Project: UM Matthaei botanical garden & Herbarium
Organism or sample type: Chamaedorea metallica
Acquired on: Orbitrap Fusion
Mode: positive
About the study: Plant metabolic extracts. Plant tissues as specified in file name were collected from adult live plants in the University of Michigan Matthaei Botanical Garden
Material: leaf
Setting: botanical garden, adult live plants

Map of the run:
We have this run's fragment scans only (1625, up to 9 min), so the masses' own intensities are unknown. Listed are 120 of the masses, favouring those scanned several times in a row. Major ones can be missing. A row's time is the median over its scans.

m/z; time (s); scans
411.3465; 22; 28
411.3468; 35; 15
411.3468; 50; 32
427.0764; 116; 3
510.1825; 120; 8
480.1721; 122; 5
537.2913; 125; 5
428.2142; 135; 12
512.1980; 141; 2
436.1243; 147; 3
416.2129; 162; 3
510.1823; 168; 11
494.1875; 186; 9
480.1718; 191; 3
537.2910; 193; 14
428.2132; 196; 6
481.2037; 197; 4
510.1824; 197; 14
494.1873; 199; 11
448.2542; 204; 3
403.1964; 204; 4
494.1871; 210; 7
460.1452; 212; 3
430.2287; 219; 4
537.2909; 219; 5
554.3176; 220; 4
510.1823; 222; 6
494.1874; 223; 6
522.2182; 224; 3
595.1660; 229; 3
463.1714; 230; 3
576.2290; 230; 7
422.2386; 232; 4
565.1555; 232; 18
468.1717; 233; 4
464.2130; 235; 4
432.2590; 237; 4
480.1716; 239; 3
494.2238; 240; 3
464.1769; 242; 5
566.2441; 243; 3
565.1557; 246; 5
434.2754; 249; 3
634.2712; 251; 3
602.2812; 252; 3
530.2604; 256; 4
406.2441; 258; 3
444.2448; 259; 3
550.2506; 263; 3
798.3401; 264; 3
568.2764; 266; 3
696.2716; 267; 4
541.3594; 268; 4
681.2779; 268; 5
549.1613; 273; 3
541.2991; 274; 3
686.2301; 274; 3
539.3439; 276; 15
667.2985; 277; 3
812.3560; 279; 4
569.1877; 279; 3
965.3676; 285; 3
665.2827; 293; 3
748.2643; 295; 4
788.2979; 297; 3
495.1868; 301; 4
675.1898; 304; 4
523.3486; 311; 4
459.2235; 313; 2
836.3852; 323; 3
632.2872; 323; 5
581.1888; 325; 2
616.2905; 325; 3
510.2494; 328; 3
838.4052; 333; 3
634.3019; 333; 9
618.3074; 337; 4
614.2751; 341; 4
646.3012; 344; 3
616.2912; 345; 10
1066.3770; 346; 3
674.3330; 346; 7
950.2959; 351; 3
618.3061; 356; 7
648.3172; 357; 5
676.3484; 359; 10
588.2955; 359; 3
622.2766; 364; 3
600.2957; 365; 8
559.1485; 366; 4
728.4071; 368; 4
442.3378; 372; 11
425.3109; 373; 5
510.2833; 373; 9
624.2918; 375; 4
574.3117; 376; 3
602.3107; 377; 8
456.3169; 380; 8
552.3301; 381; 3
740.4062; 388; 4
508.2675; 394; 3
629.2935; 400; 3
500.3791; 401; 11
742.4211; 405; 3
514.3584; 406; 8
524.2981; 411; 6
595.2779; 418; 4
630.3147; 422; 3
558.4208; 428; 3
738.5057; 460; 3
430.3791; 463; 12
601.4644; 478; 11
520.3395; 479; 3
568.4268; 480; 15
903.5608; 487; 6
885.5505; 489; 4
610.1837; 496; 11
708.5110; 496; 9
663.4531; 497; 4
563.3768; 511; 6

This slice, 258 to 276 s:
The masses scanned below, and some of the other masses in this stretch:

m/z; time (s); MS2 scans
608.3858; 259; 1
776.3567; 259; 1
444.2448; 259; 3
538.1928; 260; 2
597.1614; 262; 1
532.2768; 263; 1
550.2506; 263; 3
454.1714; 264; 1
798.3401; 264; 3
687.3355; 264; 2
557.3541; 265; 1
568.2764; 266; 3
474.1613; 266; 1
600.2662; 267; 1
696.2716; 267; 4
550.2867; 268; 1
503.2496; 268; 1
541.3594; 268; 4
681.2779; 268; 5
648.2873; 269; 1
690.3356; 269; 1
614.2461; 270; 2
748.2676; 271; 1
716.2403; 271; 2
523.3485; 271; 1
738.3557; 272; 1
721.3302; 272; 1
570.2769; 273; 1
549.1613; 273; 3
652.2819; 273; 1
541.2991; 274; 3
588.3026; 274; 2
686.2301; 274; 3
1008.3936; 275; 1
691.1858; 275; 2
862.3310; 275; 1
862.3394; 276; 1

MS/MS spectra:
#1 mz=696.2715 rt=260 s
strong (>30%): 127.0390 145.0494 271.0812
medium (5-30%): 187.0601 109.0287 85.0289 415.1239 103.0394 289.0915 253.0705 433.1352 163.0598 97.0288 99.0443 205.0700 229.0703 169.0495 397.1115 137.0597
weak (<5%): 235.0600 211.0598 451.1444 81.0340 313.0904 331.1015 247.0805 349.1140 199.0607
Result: C29H46NO18+; most likely C29H42O18 as [M+NH4]+. No structure assigned.
Fragment ions:
85.0289 C4H5O2+
97.0288 C5H5O2+
99.0443 C5H7O2+
103.0394 C4H7O3+
109.0287 C6H5O2+
137.0597 C8H9O2+
145.0494 C6H9O4+
163.0598 C6H11O5+
169.0495 C8H9O4+
187.0601 C8H11O5+
205.0700 C8H13O6+
229.0703 C10H13O6+
253.0705 C12H13O6+
271.0812 C12H15O7+
289.0915 C12H17O8+
397.1115 C18H21O10+
415.1239 C18H23O11+
433.1352 C18H25O12+

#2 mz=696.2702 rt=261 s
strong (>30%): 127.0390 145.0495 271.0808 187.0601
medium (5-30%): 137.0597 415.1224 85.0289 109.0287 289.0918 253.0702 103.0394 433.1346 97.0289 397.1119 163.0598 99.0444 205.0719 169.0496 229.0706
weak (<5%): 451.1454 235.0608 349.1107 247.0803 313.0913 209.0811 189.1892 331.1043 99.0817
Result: C29H46NO18+; most likely C29H42O18 as [M+NH4]+. No structure assigned.
Fragment ions:
85.0289 C4H5O2+
97.0289 C5H5O2+
99.0444 C5H7O2+
103.0394 C4H7O3+
109.0287 C6H5O2+
137.0597 C8H9O2+
145.0495 C6H9O4+
163.0598 C6H11O5+
169.0496 C8H9O4+
187.0601 C8H11O5+
205.0719 C8H13O6+
229.0706 C10H13O6+
235.0608 C12H11O5+
253.0702 C12H13O6+
271.0808 C12H15O7+
289.0918 C12H17O8+
397.1119 C18H21O10+
415.1224 C18H23O11+
433.1346 C18H25O12+
451.1454 C18H27O13+

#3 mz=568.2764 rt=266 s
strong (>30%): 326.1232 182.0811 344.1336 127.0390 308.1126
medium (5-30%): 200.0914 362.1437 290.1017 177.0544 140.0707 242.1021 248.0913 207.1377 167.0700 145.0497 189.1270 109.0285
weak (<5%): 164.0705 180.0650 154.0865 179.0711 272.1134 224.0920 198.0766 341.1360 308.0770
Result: Tentative composition C28H42NO11+.
Fragment ions:
109.0285 C6H5O2+
140.0707 C7H10NO2+
145.0497 C6H9O4+
154.0865 C8H12NO2+
164.0705 C9H10NO2+
167.0700 C9H11O3+
177.0544 C10H9O3+
180.0650 C9H10NO3+
182.0811 C9H12NO3+
189.1270 C13H17O+
200.0914 C9H14NO4+
207.1377 C13H19O2+
242.1021 C11H16NO5+
248.0913 C13H14NO4+
290.1017 C15H16NO5+
308.1126 C15H18NO6+
326.1232 C15H20NO7+
344.1336 C15H22NO8+
362.1437 C15H24NO9+

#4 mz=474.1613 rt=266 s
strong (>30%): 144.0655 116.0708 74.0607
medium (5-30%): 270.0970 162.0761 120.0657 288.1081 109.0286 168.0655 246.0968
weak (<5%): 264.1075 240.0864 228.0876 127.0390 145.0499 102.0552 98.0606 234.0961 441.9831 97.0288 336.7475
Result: Composition C20H28NO12+; not identified further.
Fragment ions:
74.0607 C3H8NO+
109.0286 C6H5O2+
116.0708 C5H10NO2+
120.0657 C4H10NO3+
144.0655 C6H10NO3+
162.0761 C6H12NO4+
168.0655 C8H10NO3+
228.0876 C10H14NO5+
240.0864 C11H14NO5+
246.0968 C10H16NO6+
264.1075 C10H18NO7+
270.0970 C12H16NO6+
288.1081 C12H18NO7+ (loss of C8H10O5)

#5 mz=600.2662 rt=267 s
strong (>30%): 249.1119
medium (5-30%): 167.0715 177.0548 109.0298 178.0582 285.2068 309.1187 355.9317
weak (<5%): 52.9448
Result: Tentatively Lyoniresinol 9'-glucoside, COc1cc(C2c3c(cc(OC)c(O)c3OC)CC(CO)C2COC2OC(CO)C(O)C(O)C2O)cc(OC)c1O or a related isomer (C28H38O13, [M+NH4]+).
Fragment ions:
167.0715 C9H11O3+
177.0548 C10H9O3+
249.1119 C14H17O4+
285.2068 C16H29O4+
309.1187 C12H21O9+

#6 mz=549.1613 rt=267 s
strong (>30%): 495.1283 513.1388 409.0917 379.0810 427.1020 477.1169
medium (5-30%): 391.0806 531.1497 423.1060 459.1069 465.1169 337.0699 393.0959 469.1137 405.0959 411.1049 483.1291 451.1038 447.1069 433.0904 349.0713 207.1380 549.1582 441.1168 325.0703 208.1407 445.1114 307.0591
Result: C26H29O13+; most likely C26H28O13 as [M+H]+. No structure assigned. Class: Flavonoids.
Fragment ions:
207.1380 C13H19O2+
307.0591 C18H11O5+
325.0703 C18H13O6+
337.0699 C19H13O6+
405.0959 C23H17O7+
423.1060 C23H19O8+
427.1020 C22H19O9+ (loss of C4H10O4)
433.0904 C24H17O8+
441.1168 C23H21O9+ (loss of C3H8O4)
445.1114 C22H21O10+ (loss of C4H8O3)
447.1069 C25H19O8+
451.1038 C24H19O9+
459.1069 C26H19O8+
465.1169 C25H21O9+
469.1137 C24H21O10+
477.1169 C26H21O9+
483.1291 C25H23O10+
495.1283 C26H23O10+ (loss of 3 H2O)
513.1388 C26H25O11+ (loss of 2 H2O)
531.1497 C26H27O12+ (loss of H2O)
549.1582 precursor

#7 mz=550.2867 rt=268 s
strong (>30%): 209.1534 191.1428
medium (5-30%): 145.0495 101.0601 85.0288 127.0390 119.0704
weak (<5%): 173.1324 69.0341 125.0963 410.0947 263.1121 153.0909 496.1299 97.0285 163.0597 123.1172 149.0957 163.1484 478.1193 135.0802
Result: C25H44NO12+; most likely C25H40O12 as [M+NH4]+. No structure assigned.
Fragment ions:
69.0341 C4H5O+
85.0288 C4H5O2+
101.0601 C5H9O2+
119.0704 C5H11O3+
125.0963 C8H13O+
145.0495 C6H9O4+
173.1324 C13H17+
191.1428 C13H19O+
209.1534 C13H21O2+

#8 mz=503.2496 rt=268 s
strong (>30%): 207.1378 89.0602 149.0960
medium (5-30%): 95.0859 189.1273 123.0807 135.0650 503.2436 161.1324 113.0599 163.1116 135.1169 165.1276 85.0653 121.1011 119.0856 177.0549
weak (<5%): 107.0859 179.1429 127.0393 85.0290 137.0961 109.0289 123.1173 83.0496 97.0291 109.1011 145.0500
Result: Composition C24H39O11+; not identified further.
Fragment ions:
83.0496 C5H7O+
85.0290 C4H5O2+
85.0653 C5H9O+
89.0602 C4H9O2+
95.0859 C7H11+
97.0291 C5H5O2+
107.0859 C8H11+
109.0289 C6H5O2+
113.0599 C6H9O2+
119.0856 C9H11+
121.1011 C9H13+
123.0807 C8H11O+
123.1173 C9H15+
135.0650 C5H11O4+
135.1169 C10H15+
137.0961 C9H13O+
149.0960 C10H13O+
161.1324 C12H17+
163.1116 C11H15O+
165.1276 C11H17O+
177.0549 C10H9O3+
179.1429 C12H19O+
189.1273 C13H17O+
207.1378 C13H19O2+

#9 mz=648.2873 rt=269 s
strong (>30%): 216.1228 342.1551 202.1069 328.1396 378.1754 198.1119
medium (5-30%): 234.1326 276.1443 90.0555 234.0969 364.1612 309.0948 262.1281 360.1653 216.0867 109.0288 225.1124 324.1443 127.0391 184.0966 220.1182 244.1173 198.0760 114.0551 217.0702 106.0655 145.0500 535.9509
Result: Composition C29H46NO15+; not identified further. This scan alone may not settle the call.
Fragment ions:
109.0288 C6H5O2+
145.0500 C6H9O4+
184.0966 C9H14NO3+
198.0760 C9H12NO4+
198.1119 C10H16NO3+
202.1069 C9H16NO4+
216.0867 C9H14NO5+
216.1228 C10H18NO4+
217.0702 C9H13O6+
220.1182 C9H18NO5+
225.1124 C12H17O4+
234.0969 C9H16NO6+
244.1173 C11H18NO5+
262.1281 C11H20NO6+
276.1443 C12H22NO6+
324.1443 C16H22NO6+
328.1396 C15H22NO7+
342.1551 C16H24NO7+
360.1653 C16H26NO8+
364.1612 C15H26NO9+
378.1754 C16H28NO9+

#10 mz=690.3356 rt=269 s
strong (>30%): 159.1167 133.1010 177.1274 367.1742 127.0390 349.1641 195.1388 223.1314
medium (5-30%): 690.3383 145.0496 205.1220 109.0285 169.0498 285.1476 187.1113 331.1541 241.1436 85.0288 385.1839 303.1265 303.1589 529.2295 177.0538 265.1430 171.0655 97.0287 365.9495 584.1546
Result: Low-mass fragments fit 159.1167 C12H15+, 133.1010 C10H13+, 97.0287 C5H5O2+, 85.0288 C4H5O2+. No formula scored well. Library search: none.

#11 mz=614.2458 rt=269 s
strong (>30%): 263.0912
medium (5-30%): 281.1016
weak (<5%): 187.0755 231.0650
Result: Level 3: related to the [M+NH4]+ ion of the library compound, COc1cc(C2c3cc(OC)c(OC4OC(CO)C(O)C(O)C4O)c(OC)c3CC(CO)C2CO)cc(OC)c1O, with +O -H2 (+13.9793 Da). So [M+NH4]+ of C28H36O14. Probably CH2 oxidized to a carbonyl; the site is not known. The link is tentative.
Fragment ions:
187.0755 C12H11O2+
231.0650 C13H11O4+
263.0912 C14H15O5+
281.1016 C14H17O6+

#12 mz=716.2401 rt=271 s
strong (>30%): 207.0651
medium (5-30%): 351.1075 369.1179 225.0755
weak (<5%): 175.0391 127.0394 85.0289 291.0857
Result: C31H42NO18+; most likely C31H38O18 as [M+NH4]+. No structure assigned. Class: Tannins.
Fragment ions:
175.0391 C10H7O3+
207.0651 C11H11O4+
225.0755 C11H13O5+
351.1075 C17H19O8+
369.1179 C17H21O9+

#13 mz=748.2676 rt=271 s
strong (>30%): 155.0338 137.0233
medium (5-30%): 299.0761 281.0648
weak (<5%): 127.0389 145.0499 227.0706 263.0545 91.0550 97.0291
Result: Ranked ion formulas (unconfirmed): C32H46NO19+, score 0.71. If right, neutral C32H42O19, [M+NH4]+. If C32H46NO19+: assigned ions: 299.0761 C13H15O8+, 281.0648 C13H13O7+, 155.0338 C7H7O4+, 137.0233 C7H5O3+. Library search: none.

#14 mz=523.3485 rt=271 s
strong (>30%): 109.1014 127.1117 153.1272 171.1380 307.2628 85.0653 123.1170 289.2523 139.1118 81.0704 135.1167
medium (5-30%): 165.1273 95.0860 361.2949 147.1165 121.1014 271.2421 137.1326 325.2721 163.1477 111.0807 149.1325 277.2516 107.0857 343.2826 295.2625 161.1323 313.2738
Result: Losses from the precursor: C6H10O5 to 361.2949. Low-mass fragments fit 163.1477 C12H19+, 161.1323 C12H17+, 149.1325 C11H17+, 147.1165 C11H15+, 137.1326 C10H17+, 135.1167 C10H15+, 123.1170 C9H15+, 121.1014 C9H13+, 111.0807 C7H11O+, 109.1014 C8H13+, 107.0857 C8H11+, 95.0860 C7H11+, 85.0653 C5H9O+, 81.0704 C6H9+. Ranked ion formulas (unconfirmed): C27H47N4O6+, score 0.16. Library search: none.

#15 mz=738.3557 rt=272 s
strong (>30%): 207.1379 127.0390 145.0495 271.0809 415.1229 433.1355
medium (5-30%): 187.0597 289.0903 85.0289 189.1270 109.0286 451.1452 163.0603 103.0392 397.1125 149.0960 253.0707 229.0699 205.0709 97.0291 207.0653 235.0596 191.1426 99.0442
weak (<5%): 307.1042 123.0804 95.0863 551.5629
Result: Ranked ion formulas (unconfirmed): C33H56NO17+, score 0.88. If right, neutral C33H52O17, [M+NH4]+. If C33H56NO17+: assigned ions: 451.1452 C18H27O13+, 433.1355 C18H25O12+, 415.1229 C18H23O11+, 397.1125 C18H21O10+, 307.1042 C12H19O9+, 271.0809 C12H15O7+, 253.0707 C12H13O6+, 235.0596 C12H11O5+, 229.0699 C10H13O6+, 207.1379 C13H19O2+, 207.0653 C11H11O4+, 205.0709 C8H13O6+, 191.1426 C13H19O+, 189.1270 C13H17O+, 187.0597 C8H11O5+, 163.0603 C6H11O5+, 149.0960 C10H13O+, 145.0495 C6H9O4+, 123.0804 C8H11O+, 109.0286 C6H5O2+, 103.0392 C4H7O3+, 99.0442 C5H7O2+, 97.0291 C5H5O2+, 95.0863 C7H11+, 85.0289 C4H5O2+. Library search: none.

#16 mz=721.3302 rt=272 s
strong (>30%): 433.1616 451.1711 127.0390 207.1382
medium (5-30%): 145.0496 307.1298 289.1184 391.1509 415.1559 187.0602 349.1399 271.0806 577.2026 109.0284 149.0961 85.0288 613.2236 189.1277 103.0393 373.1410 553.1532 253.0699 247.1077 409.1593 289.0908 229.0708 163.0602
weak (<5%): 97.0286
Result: Low-mass fragments fit 103.0393 C4H7O3+, 85.0288 C4H5O2+. No formula scored well. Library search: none.

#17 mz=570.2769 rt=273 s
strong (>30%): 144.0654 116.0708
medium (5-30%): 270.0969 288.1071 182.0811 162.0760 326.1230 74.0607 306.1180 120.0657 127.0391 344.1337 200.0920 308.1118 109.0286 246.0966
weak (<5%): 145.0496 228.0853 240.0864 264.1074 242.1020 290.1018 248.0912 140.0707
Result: Tentative composition C24H44NO14+. This scan alone may not settle the call.
Fragment ions:
109.0286 C6H5O2+
162.0760 C6H12NO4+
182.0811 C9H12NO3+
200.0920 C9H14NO4+
246.0966 C10H16NO6+
270.0969 C12H16NO6+
288.1071 C12H18NO7+
306.1180 C12H20NO8+
308.1118 C15H18NO6+

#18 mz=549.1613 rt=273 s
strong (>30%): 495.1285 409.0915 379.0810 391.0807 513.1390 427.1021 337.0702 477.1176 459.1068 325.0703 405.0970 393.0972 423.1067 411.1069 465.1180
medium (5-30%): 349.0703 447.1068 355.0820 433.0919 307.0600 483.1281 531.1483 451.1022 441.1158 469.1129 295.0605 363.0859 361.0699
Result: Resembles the [M+H]+ spectrum of Isoschaftoside (O=c1cc(-c2ccc(O)cc2)oc2c(C3OC(CO)C(O)C(O)C3O)c(O)c(C3OCC(O)C(O)C3O)c(O)c12, m/z 565.1552); the precursor differs by -O. So [M+H]+ of C26H28O13. Treat the relationship as a lead only.
Fragment ions:
295.0605 C17H11O5+
307.0600 C18H11O5+
325.0703 C18H13O6+
337.0702 C19H13O6+
355.0820 C19H15O7+ (loss of C7H14O6)
405.0970 C23H17O7+
411.1069 C22H19O8+ (loss of C4H10O5)
423.1067 C23H19O8+
427.1021 C22H19O9+ (loss of C4H10O4)
433.0919 C24H17O8+
447.1068 C25H19O8+
451.1022 C24H19O9+
459.1068 C26H19O8+
465.1180 C25H21O9+
477.1176 C26H21O9+
483.1281 C25H23O10+
495.1285 C26H23O10+ (loss of 3 H2O)
513.1390 C26H25O11+ (loss of 2 H2O)

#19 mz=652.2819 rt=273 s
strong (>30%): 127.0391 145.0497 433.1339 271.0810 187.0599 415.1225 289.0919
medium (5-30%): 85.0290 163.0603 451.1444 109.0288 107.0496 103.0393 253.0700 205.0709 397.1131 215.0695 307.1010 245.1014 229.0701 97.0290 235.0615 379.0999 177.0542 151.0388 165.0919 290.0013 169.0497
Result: C28H46NO16+; most likely C28H42O16 as [M+NH4]+. No structure assigned.
Fragment ions:
85.0290 C4H5O2+
97.0290 C5H5O2+
103.0393 C4H7O3+
107.0496 C7H7O+
109.0288 C6H5O2+
145.0497 C6H9O4+
151.0388 C8H7O3+
163.0603 C6H11O5+
165.0919 C10H13O2+
169.0497 C8H9O4+
177.0542 C10H9O3+
187.0599 C8H11O5+
205.0709 C8H13O6+
215.0695 C13H11O3+
229.0701 C10H13O6+
235.0615 C12H11O5+
245.1014 C11H17O6+
253.0700 C12H13O6+
271.0810 C12H15O7+
289.0919 C12H17O8+
415.1225 C18H23O11+
433.1339 C18H25O12+
451.1444 C18H27O13+

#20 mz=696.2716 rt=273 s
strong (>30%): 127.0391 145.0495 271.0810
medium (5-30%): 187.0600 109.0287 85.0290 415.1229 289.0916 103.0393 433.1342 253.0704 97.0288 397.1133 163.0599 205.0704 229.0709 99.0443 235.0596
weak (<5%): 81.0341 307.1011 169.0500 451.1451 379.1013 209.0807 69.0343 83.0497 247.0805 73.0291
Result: C29H46NO18+; most likely C29H42O18 as [M+NH4]+. No structure assigned.
Fragment ions:
81.0341 C5H5O+
85.0290 C4H5O2+
97.0288 C5H5O2+
99.0443 C5H7O2+
103.0393 C4H7O3+
109.0287 C6H5O2+
145.0495 C6H9O4+
163.0599 C6H11O5+
169.0500 C8H9O4+
187.0600 C8H11O5+
205.0704 C8H13O6+
229.0709 C10H13O6+
235.0596 C12H11O5+
253.0704 C12H13O6+
271.0810 C12H15O7+
289.0916 C12H17O8+
397.1133 C18H21O10+
415.1229 C18H23O11+
433.1342 C18H25O12+

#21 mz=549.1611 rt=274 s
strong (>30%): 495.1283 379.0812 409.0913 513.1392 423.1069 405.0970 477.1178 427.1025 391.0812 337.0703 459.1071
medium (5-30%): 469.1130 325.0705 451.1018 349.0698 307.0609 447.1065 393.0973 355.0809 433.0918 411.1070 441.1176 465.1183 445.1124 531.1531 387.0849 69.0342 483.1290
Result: Level 3: related to the [M+H]+ ion of Isoviolanthin, CC1OC(c2c(O)c(C3OC(CO)C(O)C(O)C3O)c3oc(-c4ccc(O)cc4)cc(=O)c3c2O)C(O)C(O)C1O, with -CH2O (-30.0106 Da). That gives C26H28O13 ([M+H]+). The formula is firmer than the structure.
Fragment ions:
69.0342 C4H5O+
307.0609 C18H11O5+
325.0705 C18H13O6+
337.0703 C19H13O6+
355.0809 C19H15O7+ (loss of C7H14O6)
387.0849 C23H15O6+
405.0970 C23H17O7+
411.1070 C22H19O8+ (loss of C4H10O5)
423.1069 C23H19O8+
427.1025 C22H19O9+ (loss of C4H10O4)
433.0918 C24H17O8+
441.1176 C23H21O9+ (loss of C3H8O4)
445.1124 C22H21O10+ (loss of C4H8O3)
447.1065 C25H19O8+
451.1018 C24H19O9+
459.1071 C26H19O8+
469.1130 C24H21O10+
477.1178 C26H21O9+
495.1283 C26H23O10+ (loss of 3 H2O)
513.1392 C26H25O11+ (loss of 2 H2O)
531.1531 C26H27O12+ (loss of H2O)

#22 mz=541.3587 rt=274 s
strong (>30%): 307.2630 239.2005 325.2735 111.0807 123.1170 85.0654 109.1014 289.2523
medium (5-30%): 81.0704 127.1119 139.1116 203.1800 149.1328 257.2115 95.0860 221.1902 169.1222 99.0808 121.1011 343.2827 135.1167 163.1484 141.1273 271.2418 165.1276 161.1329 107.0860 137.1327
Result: Tentative composition C26H53O11+.
Fragment ions:
81.0704 C6H9+
85.0654 C5H9O+
95.0860 C7H11+
99.0808 C6H11O+
107.0860 C8H11+
109.1014 C8H13+
111.0807 C7H11O+
121.1011 C9H13+
123.1170 C9H15+
127.1119 C8H15O+
135.1167 C10H15+
137.1327 C10H17+
139.1116 C9H15O+
141.1273 C9H17O+
149.1328 C11H17+
161.1329 C12H17+
163.1484 C12H19+
165.1276 C11H17O+
169.1222 C10H17O2+
203.1800 C15H23+
221.1902 C15H25O+
239.2005 C15H27O2+
257.2115 C15H29O3+
271.2418 C20H31+
289.2523 C20H33O+

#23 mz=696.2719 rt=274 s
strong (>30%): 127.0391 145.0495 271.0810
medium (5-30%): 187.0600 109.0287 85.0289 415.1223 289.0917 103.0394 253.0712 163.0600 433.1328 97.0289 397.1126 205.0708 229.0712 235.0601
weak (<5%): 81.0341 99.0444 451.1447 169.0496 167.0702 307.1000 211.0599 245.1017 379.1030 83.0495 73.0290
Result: C29H46NO18+; most likely C29H42O18 as [M+NH4]+. No structure assigned.
Fragment ions:
81.0341 C5H5O+
85.0289 C4H5O2+
97.0289 C5H5O2+
99.0444 C5H7O2+
103.0394 C4H7O3+
109.0287 C6H5O2+
145.0495 C6H9O4+
163.0600 C6H11O5+
187.0600 C8H11O5+
205.0708 C8H13O6+
229.0712 C10H13O6+
235.0601 C12H11O5+
253.0712 C12H13O6+
271.0810 C12H15O7+
289.0917 C12H17O8+
397.1126 C18H21O10+
415.1223 C18H23O11+
433.1328 C18H25O12+
451.1447 C18H27O13+

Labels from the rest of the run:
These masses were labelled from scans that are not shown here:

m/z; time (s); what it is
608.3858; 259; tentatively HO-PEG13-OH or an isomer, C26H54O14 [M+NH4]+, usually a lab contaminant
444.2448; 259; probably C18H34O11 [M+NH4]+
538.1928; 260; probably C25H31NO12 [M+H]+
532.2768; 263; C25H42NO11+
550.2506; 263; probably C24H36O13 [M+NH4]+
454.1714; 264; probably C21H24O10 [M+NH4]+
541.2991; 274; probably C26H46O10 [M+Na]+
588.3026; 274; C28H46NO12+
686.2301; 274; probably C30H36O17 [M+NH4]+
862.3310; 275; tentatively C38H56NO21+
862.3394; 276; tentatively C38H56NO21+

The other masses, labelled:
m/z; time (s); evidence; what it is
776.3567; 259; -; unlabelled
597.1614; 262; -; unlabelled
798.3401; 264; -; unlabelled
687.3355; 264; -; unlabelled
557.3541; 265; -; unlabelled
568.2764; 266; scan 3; tentatively C28H42NO11+
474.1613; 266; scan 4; C20H28NO12+
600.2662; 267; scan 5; tentatively Lyoniresinol 9'-glucoside or an isomer, C28H38O13 [M+NH4]+
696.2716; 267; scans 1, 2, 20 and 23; probably C29H42O18 [M+NH4]+
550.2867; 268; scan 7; probably C25H40O12 [M+NH4]+
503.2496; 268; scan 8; C24H39O11+
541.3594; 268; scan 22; tentatively C26H53O11+
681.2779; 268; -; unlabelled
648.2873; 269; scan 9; probably C29H46NO15+
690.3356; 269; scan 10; unlabelled
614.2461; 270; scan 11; probably C28H36O14 [M+NH4]+
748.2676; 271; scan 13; unlabelled
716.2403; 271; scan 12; probably C31H38O18 [M+NH4]+
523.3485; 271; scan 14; unlabelled
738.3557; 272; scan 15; unlabelled
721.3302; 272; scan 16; unlabelled
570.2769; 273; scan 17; tentatively C24H44NO14+
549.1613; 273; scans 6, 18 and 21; probably C26H28O13 [M+H]+
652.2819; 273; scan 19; probably C28H42O16 [M+NH4]+
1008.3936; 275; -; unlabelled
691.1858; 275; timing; probably [M+Na]+ of the molecule that gives 686.2301 (C30H36O17)

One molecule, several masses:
- At 274 s, 2 masses probably come from one molecule, C30H36O17: 686.2301 [M+NH4]+ and 691.1858 [M+Na]+.